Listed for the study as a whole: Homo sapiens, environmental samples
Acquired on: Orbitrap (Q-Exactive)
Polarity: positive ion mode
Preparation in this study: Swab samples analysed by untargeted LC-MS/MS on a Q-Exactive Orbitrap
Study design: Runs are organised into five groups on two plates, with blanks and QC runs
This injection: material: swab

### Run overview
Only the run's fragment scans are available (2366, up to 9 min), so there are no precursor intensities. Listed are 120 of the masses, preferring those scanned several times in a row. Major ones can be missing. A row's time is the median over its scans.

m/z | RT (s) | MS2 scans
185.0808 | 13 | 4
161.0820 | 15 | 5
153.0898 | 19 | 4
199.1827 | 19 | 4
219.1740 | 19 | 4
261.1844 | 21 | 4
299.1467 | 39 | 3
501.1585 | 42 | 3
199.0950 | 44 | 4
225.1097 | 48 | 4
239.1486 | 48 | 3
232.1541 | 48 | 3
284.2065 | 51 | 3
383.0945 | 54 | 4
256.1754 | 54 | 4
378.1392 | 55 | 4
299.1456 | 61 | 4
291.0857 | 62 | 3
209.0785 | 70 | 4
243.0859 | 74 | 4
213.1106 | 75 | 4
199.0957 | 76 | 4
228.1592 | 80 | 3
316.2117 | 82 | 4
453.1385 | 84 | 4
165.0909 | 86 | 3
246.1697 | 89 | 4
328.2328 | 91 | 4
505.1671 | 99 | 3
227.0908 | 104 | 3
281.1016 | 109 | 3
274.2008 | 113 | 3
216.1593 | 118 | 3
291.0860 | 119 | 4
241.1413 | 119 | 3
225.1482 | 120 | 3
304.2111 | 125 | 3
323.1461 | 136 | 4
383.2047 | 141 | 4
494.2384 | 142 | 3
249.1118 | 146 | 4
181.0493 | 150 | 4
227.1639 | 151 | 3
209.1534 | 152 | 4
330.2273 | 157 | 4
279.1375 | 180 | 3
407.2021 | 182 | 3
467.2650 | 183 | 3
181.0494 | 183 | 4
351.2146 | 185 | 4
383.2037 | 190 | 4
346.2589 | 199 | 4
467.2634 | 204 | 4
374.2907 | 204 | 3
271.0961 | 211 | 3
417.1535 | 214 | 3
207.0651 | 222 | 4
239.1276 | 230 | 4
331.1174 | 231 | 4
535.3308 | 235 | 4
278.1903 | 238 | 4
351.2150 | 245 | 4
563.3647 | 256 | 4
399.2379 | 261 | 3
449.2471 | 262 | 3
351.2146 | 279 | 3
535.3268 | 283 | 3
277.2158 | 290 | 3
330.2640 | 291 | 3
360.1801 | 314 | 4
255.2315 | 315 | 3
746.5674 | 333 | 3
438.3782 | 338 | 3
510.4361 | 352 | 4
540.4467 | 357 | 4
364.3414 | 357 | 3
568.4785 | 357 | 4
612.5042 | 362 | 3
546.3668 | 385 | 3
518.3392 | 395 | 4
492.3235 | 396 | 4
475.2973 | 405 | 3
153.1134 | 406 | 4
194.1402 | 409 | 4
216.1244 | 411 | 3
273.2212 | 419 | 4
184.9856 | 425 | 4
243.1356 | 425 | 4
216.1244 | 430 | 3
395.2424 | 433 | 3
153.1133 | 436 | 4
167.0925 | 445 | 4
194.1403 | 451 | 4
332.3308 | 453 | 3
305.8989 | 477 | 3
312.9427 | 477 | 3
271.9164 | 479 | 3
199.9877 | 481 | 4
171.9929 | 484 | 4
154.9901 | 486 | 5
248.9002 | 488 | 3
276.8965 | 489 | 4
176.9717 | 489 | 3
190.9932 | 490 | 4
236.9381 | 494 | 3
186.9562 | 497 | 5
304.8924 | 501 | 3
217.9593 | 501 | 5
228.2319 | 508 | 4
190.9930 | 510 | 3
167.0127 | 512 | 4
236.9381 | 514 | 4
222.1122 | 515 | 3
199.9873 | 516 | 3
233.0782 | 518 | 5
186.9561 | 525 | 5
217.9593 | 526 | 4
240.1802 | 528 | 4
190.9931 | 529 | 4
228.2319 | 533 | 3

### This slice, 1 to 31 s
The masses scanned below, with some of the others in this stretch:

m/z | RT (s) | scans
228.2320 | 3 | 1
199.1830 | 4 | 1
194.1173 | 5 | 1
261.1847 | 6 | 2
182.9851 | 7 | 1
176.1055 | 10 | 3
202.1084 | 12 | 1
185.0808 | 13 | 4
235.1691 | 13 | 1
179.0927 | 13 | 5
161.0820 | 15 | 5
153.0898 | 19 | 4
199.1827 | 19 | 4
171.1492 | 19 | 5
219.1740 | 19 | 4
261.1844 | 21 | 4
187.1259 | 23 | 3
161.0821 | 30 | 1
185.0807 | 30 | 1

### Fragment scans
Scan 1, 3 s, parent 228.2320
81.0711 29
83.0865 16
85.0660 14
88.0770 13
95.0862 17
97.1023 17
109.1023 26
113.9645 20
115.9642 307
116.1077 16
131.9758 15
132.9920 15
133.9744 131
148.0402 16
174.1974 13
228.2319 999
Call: Ion formula C14H30NO+; adduct and structure open. A better scan would help confirm this.

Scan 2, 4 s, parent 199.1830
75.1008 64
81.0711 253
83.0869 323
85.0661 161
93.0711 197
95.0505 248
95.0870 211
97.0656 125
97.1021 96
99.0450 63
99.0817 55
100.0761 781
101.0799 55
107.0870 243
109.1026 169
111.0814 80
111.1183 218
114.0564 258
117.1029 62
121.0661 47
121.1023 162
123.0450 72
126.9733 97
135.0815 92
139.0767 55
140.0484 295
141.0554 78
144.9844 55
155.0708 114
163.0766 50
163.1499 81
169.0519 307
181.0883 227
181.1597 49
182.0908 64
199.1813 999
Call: Low-mass fragments fit 117.1029 C5H13N2O+. No formula scored well. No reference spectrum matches.

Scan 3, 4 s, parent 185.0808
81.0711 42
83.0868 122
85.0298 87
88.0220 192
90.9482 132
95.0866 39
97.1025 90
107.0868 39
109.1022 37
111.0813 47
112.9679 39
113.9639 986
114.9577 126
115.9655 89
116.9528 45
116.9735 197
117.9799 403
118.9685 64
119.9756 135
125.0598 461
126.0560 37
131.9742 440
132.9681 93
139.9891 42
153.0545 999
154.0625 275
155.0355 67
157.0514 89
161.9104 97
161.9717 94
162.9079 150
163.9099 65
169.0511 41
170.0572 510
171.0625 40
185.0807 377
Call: Ion C9H13O4+, likely [M+H]+ of C9H12O4; structure open. Much of the strong signal is not assigned to this ion.

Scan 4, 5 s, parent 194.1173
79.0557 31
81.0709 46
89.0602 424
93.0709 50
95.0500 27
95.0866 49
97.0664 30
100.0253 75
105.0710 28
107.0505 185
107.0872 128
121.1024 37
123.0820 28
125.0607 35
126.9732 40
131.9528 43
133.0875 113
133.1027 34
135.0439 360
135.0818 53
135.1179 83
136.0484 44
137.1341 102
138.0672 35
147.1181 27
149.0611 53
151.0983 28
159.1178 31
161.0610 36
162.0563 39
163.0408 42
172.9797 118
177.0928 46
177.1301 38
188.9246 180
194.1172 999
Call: Ion formula C11H16NO2+; adduct and structure open. A better scan would help confirm this.

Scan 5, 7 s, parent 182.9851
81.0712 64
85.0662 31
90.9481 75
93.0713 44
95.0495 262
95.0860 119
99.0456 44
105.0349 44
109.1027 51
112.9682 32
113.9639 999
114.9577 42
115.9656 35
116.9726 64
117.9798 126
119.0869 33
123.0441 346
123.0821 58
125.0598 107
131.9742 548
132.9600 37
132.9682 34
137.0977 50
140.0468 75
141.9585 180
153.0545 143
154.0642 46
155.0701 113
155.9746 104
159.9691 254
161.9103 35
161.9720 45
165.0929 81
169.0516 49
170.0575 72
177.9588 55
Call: Likely iron adduct ion: FeC5H7N2O2+.

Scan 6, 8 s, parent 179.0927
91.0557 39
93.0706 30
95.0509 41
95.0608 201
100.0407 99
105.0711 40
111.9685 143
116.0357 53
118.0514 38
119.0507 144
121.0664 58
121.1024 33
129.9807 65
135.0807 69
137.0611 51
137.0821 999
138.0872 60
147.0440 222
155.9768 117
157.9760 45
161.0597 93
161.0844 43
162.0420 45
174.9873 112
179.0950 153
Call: Ion formula probably C8H11N4O+.
Fragment ions: 95.0608 = C5H7N2+ loss of C3H4N2O | 137.0821 = C6H9N4+ loss of C2H2O | 179.0950 = C8H11N4O+ (precursor)

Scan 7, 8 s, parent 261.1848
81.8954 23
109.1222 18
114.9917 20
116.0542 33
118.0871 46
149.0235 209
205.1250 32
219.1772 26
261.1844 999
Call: Ion formula probably C17H25O2+. A better scan would help confirm this.

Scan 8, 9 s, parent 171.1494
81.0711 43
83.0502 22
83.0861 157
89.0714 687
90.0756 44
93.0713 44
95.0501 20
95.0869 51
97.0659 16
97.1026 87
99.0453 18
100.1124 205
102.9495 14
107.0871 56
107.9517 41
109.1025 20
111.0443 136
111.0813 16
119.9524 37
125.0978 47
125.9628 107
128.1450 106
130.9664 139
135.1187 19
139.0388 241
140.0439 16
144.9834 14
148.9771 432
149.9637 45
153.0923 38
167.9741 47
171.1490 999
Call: Ion C9H19N2O+, likely [M+H]+ of C9H18N2O; structure open.

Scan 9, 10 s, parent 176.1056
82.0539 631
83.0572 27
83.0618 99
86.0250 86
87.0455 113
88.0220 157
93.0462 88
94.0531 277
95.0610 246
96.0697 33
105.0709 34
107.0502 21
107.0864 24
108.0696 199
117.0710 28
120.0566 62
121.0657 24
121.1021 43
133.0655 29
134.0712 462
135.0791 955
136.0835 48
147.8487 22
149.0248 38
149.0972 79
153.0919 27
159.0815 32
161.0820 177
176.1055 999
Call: Low-mass fragments fit 161.0820 C8H9N4+, 134.0712 C7H8N3+. No formula scored well. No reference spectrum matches.

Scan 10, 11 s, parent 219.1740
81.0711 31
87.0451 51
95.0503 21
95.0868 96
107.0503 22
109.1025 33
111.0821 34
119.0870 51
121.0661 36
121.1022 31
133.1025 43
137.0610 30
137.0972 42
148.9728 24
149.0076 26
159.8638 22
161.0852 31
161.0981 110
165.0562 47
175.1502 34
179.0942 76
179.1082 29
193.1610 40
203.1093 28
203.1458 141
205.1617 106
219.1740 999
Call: Ion formula probably C15H23O+.

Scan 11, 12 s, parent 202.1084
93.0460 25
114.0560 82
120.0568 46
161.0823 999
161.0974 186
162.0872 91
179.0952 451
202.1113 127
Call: Ion formula C10H12N5+; adduct and structure open. A better scan would help confirm this.
Fragment ions: 161.0823 = C8H9N4+ loss of C2H3N

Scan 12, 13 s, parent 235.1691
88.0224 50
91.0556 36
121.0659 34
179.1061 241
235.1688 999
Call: Ion C15H23O2+, likely [M+H]+ of C15H22O2; structure open.
Fragment ions: 179.1061 = C11H15O2+ loss of C4H8 | 235.1688 = C15H23O2+ (precursor)

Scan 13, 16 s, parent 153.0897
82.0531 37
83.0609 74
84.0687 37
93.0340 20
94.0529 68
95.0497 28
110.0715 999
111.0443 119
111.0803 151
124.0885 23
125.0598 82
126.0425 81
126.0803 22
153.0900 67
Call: Ion C9H13O2+, likely [M+H]+ of C9H12O2; structure open.

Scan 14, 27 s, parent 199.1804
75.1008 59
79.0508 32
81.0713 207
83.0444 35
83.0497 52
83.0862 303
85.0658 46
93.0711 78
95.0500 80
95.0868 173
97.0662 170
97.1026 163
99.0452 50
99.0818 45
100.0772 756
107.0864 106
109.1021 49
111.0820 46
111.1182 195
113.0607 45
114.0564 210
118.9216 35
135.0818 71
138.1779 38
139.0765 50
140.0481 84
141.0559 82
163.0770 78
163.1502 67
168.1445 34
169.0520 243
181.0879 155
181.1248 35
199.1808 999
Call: Ion formula probably C11H23N2O+. Another ion of the same compound would help confirm this.

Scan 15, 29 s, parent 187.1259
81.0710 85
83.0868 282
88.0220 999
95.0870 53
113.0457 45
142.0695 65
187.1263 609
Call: Tentatively 3-cyclohexyl-1,1-dimethylthiourea, CN(C)C(=S)NC1CCCCC1 (C9H18N2S, [M+H]+).
Fragment ions: 88.0220 = C3H6NS+ loss of C6H13N | 142.0695 = C7H12NS+ loss of C2H7N | 187.1263 = C9H19N2S+ (precursor)
Ranked candidates for C9H18N2S [M+H]+: 3-cyclohexyl-1,1-dimethylthiourea, CN(C)C(=S)NC1CCCCC1 0.65 | not listed 0.35

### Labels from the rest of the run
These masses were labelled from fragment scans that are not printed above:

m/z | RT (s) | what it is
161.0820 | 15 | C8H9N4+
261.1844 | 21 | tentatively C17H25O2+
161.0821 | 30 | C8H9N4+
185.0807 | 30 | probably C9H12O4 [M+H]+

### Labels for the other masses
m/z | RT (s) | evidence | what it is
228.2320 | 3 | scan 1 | probably C14H30NO+
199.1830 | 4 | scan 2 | unknown
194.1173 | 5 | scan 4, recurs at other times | probably C11H16NO2+ (perhaps background, or a peak's tail)
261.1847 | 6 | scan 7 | tentatively C17H25O2+
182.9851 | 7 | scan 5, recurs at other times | probably an iron adduct ion (perhaps background, or a peak's tail)
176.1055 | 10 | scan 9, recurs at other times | unknown (perhaps background, or a peak's tail)
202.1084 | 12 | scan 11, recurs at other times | probably C10H12N5+ (perhaps background, or a peak's tail)
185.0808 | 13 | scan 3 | probably C9H12O4 [M+H]+ (the spectrum may be mixed)
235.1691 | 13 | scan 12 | probably C15H22O2 [M+H]+
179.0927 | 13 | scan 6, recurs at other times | tentatively C8H11N4O+ (perhaps background, or a peak's tail)
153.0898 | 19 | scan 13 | probably C9H12O2 [M+H]+
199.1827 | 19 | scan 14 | tentatively C11H23N2O+
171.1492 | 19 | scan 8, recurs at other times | probably C9H18N2O [M+H]+ (perhaps background, or a peak's tail)
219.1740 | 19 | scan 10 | tentatively C15H23O+
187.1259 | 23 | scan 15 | tentatively 3-cyclohexyl-1,1-dimethylthiourea, C9H18N2S [M+H]+